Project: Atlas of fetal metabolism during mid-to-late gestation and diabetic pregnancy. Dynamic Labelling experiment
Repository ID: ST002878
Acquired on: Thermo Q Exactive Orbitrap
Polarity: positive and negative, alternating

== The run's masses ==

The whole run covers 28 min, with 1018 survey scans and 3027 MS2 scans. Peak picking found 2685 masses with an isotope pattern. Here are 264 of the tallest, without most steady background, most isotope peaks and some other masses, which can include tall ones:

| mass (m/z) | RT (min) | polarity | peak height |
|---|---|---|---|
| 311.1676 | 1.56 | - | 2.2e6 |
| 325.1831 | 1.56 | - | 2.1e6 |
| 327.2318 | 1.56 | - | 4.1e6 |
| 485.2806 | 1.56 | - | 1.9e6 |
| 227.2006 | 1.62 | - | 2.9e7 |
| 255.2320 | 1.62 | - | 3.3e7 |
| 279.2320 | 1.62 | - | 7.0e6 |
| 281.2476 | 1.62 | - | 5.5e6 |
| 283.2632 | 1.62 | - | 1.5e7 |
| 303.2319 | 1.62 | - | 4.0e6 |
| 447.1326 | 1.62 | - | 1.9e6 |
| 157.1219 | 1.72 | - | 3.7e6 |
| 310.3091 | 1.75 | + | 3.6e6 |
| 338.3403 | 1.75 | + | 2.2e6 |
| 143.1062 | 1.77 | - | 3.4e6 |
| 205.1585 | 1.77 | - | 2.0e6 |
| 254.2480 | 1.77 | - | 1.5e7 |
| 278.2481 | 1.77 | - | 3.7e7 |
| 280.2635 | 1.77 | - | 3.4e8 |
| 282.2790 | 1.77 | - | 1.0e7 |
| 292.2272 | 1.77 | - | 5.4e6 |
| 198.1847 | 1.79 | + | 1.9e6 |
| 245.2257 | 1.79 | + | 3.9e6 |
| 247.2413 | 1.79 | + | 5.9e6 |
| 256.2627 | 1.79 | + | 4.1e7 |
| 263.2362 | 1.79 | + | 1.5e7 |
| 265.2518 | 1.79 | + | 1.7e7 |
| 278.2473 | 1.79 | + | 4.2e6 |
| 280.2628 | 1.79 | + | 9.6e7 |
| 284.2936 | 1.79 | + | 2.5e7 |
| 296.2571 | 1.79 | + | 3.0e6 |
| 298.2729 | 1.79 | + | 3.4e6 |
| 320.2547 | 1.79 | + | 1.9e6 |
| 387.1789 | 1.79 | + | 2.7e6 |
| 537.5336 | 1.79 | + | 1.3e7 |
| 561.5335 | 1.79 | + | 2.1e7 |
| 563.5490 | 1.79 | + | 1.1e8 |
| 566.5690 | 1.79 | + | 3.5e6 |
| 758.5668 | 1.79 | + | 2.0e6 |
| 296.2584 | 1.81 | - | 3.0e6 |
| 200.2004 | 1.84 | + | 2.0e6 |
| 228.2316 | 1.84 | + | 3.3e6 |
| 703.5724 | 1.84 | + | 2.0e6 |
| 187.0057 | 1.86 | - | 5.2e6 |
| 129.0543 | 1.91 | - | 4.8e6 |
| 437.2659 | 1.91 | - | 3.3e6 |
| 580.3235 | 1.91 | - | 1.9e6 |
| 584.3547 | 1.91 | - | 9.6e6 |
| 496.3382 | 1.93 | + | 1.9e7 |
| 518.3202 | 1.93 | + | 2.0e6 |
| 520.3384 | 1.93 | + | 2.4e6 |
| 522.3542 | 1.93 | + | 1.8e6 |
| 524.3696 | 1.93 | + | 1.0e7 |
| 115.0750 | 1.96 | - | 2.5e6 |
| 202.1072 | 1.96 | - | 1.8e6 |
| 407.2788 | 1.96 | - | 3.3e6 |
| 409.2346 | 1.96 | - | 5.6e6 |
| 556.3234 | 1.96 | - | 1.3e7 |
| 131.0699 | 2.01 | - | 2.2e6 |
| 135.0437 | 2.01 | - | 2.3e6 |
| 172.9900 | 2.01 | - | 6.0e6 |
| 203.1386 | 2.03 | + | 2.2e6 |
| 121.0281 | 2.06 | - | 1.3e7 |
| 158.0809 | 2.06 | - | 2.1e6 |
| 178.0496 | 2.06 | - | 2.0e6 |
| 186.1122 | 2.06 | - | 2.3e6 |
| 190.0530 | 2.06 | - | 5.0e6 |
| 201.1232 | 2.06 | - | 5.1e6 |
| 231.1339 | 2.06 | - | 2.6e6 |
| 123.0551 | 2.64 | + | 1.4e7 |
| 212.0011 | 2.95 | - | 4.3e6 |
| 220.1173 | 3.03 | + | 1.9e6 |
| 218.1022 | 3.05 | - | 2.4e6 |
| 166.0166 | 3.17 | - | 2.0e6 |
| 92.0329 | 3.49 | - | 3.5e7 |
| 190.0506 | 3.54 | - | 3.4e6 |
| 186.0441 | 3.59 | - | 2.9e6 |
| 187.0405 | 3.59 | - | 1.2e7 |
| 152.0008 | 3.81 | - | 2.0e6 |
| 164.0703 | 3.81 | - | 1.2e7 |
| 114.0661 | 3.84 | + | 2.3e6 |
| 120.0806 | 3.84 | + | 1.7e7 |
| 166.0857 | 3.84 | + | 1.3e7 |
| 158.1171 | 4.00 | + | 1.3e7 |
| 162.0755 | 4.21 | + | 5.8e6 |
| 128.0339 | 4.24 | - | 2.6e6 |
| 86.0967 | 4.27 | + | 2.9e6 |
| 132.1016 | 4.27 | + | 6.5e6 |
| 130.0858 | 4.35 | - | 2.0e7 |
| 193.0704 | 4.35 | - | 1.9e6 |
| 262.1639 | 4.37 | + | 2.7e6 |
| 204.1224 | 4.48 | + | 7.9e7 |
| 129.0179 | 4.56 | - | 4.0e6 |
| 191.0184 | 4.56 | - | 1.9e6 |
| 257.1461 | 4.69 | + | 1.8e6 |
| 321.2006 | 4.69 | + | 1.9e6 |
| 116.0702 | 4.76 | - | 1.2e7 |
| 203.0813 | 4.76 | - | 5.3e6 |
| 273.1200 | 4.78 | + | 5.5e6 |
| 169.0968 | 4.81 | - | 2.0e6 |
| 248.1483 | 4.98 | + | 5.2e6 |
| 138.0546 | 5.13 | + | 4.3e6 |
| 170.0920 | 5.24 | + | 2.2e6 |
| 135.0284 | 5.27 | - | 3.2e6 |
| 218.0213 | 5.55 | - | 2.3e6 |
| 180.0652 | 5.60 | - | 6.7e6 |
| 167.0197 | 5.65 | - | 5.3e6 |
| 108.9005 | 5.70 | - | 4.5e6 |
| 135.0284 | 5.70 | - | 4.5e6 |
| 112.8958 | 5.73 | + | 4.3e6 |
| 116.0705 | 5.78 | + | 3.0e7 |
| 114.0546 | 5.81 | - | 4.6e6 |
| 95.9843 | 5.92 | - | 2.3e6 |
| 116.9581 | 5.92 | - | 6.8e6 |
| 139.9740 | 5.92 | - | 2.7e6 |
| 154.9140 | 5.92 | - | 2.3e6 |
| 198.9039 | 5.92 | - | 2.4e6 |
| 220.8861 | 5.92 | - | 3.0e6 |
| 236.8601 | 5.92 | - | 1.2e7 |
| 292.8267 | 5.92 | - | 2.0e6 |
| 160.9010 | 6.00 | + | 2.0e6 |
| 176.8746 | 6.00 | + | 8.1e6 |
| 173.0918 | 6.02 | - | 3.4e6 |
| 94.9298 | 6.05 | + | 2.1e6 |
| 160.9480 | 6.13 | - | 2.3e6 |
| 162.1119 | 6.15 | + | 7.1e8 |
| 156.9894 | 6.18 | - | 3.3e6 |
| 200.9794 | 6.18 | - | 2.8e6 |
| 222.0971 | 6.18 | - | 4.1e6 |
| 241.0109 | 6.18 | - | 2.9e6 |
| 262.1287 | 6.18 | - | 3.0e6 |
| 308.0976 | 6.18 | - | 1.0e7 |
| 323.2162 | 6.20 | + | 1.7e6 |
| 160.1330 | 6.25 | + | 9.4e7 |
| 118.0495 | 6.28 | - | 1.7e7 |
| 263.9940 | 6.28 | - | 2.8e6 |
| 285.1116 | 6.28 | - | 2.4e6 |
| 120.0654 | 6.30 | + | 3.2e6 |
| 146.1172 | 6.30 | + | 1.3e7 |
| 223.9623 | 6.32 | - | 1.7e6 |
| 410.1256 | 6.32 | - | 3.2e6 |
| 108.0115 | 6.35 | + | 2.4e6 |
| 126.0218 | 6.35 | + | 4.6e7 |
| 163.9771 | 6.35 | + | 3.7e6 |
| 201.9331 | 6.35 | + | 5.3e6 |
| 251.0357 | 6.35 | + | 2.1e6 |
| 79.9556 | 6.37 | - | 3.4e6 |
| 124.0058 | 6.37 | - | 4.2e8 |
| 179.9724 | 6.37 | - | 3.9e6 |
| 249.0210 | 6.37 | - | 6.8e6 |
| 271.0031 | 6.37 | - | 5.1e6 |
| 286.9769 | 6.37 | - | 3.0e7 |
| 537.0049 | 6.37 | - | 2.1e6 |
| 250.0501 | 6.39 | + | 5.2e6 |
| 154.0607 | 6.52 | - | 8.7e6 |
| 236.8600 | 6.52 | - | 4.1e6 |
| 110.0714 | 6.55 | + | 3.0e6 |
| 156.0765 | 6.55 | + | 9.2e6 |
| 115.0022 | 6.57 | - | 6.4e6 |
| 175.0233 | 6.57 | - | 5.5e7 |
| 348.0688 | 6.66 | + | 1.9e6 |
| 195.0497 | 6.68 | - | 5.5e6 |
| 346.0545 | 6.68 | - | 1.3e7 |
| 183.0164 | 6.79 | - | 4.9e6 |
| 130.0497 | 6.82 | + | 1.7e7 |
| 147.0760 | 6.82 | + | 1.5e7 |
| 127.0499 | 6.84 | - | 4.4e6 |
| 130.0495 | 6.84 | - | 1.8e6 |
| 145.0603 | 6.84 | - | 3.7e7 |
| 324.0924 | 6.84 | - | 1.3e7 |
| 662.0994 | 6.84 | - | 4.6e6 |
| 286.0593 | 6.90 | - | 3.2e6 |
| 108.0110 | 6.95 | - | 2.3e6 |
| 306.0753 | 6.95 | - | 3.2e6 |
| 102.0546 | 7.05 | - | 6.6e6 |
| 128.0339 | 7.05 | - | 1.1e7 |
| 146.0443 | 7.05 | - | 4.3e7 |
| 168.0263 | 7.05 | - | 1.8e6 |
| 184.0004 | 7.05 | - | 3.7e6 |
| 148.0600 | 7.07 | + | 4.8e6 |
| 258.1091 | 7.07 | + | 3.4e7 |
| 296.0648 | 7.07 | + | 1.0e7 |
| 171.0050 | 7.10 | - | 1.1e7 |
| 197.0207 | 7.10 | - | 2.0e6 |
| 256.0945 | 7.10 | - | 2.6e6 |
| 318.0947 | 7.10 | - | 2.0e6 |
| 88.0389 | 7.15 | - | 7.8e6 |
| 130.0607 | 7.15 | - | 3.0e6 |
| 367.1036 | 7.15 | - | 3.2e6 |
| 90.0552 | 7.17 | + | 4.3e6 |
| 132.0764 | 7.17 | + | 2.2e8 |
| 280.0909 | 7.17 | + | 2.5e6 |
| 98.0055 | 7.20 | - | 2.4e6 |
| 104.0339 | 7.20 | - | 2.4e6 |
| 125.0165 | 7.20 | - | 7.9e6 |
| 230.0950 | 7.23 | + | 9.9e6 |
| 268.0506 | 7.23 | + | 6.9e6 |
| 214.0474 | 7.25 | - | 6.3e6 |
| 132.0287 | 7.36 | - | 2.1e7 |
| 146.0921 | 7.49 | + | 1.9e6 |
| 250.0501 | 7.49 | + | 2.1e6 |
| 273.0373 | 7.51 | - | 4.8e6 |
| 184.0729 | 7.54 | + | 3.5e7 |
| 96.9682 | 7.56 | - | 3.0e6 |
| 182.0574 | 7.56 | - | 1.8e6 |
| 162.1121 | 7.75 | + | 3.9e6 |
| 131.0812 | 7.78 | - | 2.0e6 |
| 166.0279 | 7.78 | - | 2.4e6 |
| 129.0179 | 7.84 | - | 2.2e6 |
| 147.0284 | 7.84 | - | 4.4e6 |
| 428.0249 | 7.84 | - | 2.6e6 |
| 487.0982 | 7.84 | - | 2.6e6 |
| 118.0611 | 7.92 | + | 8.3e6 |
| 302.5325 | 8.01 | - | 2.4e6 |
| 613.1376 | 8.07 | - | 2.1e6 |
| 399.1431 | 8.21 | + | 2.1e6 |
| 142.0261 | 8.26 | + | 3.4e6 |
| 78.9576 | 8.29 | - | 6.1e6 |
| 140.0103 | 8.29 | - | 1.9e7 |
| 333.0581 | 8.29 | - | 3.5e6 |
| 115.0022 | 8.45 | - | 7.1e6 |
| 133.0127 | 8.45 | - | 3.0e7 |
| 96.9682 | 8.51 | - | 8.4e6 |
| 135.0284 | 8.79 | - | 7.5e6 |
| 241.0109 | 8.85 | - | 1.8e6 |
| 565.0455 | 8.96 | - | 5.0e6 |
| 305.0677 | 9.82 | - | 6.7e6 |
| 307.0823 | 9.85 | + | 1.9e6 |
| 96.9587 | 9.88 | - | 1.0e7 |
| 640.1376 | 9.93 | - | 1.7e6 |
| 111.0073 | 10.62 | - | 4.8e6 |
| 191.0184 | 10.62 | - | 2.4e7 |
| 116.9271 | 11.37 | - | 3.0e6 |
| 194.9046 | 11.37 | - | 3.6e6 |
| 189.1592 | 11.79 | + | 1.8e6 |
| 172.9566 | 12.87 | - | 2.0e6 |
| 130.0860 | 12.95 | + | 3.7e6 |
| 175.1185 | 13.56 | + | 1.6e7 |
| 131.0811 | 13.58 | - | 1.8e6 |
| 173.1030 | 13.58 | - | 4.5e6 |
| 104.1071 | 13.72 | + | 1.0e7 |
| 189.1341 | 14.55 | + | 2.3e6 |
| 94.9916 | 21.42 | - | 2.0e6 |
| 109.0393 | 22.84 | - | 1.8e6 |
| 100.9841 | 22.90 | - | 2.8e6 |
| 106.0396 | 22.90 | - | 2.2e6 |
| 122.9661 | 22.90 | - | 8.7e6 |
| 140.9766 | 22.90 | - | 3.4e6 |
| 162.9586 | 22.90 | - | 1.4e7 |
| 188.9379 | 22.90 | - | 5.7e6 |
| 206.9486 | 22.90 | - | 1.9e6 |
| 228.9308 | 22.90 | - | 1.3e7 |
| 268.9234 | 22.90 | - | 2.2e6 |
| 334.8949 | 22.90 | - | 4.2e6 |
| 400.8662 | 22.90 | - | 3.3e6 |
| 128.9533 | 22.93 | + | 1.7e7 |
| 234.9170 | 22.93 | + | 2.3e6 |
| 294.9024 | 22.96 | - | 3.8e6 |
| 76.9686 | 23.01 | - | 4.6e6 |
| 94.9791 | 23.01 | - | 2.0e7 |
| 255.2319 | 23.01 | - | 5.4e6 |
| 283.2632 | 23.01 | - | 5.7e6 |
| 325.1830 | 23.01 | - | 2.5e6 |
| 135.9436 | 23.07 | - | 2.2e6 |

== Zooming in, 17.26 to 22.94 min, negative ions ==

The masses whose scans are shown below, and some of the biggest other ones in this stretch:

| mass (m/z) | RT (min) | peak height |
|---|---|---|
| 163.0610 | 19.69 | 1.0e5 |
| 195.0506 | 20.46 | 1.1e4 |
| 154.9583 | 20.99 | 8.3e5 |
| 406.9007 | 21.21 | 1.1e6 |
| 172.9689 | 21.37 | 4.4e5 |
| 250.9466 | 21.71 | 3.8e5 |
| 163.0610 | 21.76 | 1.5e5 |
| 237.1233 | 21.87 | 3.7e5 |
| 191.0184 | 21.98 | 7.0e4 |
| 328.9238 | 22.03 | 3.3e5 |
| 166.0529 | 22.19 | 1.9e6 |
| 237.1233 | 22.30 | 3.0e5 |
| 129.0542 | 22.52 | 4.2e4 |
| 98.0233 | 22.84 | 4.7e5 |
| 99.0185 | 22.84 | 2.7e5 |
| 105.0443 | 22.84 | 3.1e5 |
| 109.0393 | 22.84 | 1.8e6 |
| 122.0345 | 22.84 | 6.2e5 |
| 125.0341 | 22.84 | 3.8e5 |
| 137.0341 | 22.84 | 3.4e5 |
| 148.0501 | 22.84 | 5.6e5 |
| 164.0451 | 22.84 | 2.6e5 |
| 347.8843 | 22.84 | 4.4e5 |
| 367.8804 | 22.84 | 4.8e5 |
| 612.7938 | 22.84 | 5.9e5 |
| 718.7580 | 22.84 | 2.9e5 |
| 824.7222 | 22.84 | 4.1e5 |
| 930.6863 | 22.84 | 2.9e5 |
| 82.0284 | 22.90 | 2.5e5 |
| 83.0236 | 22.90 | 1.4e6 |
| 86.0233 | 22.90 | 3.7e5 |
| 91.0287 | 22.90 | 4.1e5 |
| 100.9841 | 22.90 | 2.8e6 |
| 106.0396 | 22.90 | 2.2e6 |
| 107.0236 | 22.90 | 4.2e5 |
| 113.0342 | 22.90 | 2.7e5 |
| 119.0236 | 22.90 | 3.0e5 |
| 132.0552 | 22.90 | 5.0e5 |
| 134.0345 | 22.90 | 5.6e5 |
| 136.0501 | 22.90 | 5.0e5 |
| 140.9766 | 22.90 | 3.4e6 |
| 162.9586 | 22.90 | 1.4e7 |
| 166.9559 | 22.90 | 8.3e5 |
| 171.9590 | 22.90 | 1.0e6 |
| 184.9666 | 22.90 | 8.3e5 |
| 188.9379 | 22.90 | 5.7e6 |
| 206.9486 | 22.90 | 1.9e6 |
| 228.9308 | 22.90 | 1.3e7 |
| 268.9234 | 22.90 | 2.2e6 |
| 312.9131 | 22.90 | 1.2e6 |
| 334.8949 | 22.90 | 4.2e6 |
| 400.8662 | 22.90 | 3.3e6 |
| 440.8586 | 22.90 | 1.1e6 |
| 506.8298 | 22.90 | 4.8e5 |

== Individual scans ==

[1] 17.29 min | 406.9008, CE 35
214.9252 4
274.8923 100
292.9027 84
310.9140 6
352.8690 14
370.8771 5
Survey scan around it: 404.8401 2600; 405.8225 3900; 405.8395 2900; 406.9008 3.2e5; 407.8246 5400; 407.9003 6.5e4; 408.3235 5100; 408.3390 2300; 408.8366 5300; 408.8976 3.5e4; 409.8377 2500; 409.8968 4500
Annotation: Likely inorganic or metal-containing ion. (p = 0.80)

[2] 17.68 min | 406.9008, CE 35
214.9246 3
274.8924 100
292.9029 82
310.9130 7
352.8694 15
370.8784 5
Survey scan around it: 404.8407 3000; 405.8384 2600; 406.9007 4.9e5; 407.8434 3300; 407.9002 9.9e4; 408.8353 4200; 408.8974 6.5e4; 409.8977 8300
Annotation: Likely inorganic or metal-containing ion. (p = 0.80)

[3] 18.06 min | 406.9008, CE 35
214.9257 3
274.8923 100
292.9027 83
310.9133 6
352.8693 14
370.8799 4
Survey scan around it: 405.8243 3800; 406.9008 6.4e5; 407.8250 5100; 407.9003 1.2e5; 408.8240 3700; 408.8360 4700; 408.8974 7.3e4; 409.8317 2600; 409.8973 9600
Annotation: Likely inorganic or metal-containing ion. (p = 0.80)

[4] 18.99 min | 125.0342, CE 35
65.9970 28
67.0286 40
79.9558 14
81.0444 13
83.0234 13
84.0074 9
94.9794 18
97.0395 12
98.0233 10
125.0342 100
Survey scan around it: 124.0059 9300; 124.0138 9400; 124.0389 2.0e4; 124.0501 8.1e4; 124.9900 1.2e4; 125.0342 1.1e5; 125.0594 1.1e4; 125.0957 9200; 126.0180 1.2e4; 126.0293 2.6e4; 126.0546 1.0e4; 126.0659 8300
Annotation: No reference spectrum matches. Formula: undetermined. Neutral losses: HCN to 98.0233, CO to 97.0395, C2H2O to 83.0234, CO2 to 81.0444.

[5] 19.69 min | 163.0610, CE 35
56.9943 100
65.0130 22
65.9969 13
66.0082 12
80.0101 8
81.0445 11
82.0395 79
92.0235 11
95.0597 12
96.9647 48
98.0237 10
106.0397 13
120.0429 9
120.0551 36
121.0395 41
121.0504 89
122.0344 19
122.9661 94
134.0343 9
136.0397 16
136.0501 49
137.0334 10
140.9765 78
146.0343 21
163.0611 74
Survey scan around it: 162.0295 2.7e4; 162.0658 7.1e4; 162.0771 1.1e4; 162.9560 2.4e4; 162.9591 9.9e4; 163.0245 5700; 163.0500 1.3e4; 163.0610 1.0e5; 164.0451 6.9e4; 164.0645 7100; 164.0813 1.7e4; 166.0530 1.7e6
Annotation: Ion formula probably C7H7N4O-. The call may need more than this one scan. Some main peaks are unassigned, so the spectrum may be mixed. The spectrum may be mixed.

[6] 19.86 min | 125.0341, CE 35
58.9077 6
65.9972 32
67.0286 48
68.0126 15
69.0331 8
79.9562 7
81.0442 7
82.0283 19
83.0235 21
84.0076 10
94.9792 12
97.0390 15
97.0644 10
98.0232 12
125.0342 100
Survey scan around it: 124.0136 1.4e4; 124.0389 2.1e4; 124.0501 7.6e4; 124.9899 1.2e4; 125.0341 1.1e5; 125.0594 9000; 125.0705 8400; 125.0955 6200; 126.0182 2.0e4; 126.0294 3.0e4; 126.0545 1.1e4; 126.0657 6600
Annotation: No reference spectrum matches. Formula: undetermined. Neutral losses: HCN to 98.0232, CO to 97.0390, C2H2O to 83.0235, HNCO to 82.0283.

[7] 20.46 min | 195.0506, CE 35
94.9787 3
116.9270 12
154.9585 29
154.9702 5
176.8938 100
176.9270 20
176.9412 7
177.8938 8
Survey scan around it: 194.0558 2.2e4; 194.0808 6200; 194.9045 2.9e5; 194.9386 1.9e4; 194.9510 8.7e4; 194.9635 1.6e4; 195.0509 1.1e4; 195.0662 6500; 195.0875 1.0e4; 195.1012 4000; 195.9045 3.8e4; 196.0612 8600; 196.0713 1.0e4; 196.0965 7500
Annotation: Likely inorganic or metal-containing ion. (p = 0.80) The spectrum may be mixed.

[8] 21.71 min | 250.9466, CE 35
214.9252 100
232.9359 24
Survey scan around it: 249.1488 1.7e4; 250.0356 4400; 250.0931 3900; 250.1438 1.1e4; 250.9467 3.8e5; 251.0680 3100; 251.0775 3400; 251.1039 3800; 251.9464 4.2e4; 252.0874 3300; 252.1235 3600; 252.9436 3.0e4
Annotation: Likely inorganic or metal-containing ion. (p = 0.80)

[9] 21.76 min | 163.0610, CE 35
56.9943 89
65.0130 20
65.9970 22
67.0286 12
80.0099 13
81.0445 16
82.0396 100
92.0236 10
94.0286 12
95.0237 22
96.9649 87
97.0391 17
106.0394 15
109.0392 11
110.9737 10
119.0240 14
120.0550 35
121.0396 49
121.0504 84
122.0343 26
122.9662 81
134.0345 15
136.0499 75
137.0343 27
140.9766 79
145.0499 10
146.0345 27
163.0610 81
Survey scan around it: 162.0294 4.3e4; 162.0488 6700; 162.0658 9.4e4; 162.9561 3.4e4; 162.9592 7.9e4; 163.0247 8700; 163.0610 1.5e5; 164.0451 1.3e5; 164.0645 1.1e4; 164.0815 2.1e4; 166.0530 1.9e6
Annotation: Ion formula probably C7H7N4O-. The call may need more than this one scan. Some main peaks are unassigned, so the spectrum may be mixed. The spectrum may be mixed.

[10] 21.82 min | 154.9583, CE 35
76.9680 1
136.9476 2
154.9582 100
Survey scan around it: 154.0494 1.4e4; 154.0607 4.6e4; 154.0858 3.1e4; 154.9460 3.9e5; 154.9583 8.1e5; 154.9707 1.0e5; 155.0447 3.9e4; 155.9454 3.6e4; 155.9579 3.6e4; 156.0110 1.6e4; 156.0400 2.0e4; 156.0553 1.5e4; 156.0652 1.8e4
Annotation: Likely inorganic or metal-containing ion. A better scan would help confirm this. (p = 0.78)

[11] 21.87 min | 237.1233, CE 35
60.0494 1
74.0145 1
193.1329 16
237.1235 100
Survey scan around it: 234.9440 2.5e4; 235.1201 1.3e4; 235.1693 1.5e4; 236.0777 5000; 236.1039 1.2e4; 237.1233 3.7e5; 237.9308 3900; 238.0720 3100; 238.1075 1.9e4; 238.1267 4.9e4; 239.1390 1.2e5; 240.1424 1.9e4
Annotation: Ion formula probably C12H17N2O3-. A better scan would help confirm this.

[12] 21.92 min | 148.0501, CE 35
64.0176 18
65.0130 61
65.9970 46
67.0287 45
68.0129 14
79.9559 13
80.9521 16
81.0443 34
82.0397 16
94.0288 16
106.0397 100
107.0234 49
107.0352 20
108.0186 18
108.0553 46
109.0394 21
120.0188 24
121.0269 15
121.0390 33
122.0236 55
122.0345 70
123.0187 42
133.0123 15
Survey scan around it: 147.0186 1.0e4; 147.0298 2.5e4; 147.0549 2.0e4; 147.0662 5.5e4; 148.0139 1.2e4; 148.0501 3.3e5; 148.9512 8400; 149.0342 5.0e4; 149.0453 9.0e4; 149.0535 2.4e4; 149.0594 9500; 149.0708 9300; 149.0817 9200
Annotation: Ion formula probably C7H6N3O-. The call may need more than this one scan. Some main peaks are unassigned, so the spectrum may be mixed.

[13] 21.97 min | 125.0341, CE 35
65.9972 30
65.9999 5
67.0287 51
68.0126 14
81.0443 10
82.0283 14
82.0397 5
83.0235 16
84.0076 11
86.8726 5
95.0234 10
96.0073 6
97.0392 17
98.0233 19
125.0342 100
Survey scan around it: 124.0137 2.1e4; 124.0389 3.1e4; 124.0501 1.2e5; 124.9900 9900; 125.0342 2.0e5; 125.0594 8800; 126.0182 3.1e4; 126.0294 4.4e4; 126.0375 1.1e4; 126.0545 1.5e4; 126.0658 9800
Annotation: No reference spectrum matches. Formula: undetermined. Neutral losses: HCN to 98.0233, CO to 97.0392, C2H2O to 83.0235, HNCO to 82.0283.

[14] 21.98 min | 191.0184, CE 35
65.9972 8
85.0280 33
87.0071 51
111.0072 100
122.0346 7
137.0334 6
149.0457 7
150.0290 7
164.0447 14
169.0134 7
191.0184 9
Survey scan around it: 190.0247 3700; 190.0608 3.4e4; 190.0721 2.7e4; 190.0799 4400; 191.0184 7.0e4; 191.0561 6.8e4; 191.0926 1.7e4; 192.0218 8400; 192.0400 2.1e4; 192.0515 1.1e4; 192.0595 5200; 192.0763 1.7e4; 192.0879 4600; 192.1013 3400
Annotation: The ion is C6H7O7-. A better scan would help confirm this. Some main peaks are unassigned, so the spectrum may be mixed. The spectrum may be mixed.

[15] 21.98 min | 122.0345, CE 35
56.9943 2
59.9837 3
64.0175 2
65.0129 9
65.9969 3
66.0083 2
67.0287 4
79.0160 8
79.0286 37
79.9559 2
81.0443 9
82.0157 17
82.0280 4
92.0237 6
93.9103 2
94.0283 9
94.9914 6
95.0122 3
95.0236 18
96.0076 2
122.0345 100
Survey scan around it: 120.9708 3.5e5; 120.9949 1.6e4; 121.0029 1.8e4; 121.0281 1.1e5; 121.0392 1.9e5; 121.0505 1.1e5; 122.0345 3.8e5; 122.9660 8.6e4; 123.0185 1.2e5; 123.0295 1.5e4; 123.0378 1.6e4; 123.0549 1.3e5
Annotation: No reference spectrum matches. Formula: undetermined. Neutral losses: HCN to 95.0236, CH2O to 92.0237, HNCO to 79.0286.

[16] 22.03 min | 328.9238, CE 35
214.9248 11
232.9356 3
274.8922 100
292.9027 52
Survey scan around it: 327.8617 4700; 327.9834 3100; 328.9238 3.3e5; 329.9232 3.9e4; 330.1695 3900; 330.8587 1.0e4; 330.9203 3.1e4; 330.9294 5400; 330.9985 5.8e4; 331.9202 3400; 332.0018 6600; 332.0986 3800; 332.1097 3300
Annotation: Likely inorganic or metal-containing ion. (p = 0.80)

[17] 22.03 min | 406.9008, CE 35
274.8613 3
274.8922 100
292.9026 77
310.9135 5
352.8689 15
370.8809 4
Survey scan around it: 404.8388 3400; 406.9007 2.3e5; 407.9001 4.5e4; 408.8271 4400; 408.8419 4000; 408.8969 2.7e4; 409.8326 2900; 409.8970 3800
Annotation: Likely inorganic or metal-containing ion. (p = 0.80)

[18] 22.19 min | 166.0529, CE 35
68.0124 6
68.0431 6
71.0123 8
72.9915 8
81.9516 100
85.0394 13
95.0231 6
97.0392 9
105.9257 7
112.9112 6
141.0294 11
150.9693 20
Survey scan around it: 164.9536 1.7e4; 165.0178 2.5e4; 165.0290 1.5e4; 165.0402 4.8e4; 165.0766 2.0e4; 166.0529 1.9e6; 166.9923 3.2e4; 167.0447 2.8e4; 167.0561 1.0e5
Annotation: Likely inorganic or metal-containing ion. A better scan would help confirm this. (p = 0.78)

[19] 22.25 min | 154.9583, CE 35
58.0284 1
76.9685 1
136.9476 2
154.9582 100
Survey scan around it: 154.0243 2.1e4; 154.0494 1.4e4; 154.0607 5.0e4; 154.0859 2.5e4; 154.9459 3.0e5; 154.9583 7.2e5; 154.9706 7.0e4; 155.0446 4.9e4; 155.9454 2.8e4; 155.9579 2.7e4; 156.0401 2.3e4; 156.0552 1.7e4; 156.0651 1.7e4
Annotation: Likely inorganic or metal-containing ion. A better scan would help confirm this. (p = 0.78)

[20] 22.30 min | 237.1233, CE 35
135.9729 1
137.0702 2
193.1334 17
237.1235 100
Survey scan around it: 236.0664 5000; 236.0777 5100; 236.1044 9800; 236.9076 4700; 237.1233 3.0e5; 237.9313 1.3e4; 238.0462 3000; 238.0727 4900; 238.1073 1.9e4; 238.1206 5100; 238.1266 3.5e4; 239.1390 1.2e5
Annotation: Ion formula probably C12H17N2O3-. A better scan would help confirm this.

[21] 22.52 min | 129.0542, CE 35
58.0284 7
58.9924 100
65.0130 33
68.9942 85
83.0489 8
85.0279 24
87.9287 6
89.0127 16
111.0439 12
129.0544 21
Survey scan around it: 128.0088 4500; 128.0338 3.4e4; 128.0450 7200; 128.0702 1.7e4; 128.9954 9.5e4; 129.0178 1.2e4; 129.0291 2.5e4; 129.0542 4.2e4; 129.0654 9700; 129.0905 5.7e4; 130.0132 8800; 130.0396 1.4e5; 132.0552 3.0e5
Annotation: Ion formula probably C6H9O3-. Some main peaks are unassigned, so the spectrum may be mixed. The spectrum may be mixed.

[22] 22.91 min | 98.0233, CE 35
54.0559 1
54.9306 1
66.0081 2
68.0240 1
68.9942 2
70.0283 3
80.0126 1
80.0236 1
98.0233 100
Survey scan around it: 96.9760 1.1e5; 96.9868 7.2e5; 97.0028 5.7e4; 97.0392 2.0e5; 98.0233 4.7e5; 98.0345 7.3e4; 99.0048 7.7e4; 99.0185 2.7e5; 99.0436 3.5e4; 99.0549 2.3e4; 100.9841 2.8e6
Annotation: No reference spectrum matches. Formula: undetermined. Neutral losses: H2O to 80.0126, CO to 70.0283.

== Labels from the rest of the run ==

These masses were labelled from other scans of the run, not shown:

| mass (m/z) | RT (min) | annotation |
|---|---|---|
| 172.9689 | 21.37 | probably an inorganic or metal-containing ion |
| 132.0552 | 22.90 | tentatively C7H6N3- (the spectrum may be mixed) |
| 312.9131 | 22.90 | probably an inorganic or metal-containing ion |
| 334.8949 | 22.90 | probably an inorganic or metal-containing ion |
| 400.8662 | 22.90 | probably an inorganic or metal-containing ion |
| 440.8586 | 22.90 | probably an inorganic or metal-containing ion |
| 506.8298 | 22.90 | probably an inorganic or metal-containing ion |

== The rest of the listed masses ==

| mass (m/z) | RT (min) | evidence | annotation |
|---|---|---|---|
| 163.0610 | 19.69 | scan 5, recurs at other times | tentatively C7H7N4O- (the spectrum may be mixed) (perhaps background, or a peak's tail) |
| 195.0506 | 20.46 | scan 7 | probably an inorganic or metal-containing ion |
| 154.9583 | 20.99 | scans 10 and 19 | probably an inorganic or metal-containing ion |
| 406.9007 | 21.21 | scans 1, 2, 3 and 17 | probably an inorganic or metal-containing ion |
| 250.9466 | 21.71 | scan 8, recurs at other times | probably an inorganic or metal-containing ion (perhaps background, or a peak's tail) |
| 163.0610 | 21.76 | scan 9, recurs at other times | tentatively C7H7N4O- (the spectrum may be mixed) (perhaps background, or a peak's tail) |
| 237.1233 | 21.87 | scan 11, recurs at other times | tentatively C12H17N2O3- (perhaps background, or a peak's tail) |
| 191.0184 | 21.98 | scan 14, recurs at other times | probably C6H7O7- (the spectrum may be mixed) (perhaps background, or a peak's tail) |
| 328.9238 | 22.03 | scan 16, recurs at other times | probably an inorganic or metal-containing ion (perhaps background, or a peak's tail) |
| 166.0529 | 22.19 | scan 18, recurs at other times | probably an inorganic or metal-containing ion (perhaps background, or a peak's tail) |
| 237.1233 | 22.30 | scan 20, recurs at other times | tentatively C12H17N2O3- (perhaps background, or a peak's tail) |
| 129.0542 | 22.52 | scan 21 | tentatively C6H9O3- (the spectrum may be mixed) |
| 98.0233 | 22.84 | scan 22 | no label |
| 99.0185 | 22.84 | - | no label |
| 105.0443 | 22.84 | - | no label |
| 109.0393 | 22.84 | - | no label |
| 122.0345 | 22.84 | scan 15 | no label |
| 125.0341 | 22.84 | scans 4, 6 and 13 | no label |
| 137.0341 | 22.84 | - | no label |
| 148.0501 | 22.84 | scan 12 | tentatively C7H6N3O- (the spectrum may be mixed) |
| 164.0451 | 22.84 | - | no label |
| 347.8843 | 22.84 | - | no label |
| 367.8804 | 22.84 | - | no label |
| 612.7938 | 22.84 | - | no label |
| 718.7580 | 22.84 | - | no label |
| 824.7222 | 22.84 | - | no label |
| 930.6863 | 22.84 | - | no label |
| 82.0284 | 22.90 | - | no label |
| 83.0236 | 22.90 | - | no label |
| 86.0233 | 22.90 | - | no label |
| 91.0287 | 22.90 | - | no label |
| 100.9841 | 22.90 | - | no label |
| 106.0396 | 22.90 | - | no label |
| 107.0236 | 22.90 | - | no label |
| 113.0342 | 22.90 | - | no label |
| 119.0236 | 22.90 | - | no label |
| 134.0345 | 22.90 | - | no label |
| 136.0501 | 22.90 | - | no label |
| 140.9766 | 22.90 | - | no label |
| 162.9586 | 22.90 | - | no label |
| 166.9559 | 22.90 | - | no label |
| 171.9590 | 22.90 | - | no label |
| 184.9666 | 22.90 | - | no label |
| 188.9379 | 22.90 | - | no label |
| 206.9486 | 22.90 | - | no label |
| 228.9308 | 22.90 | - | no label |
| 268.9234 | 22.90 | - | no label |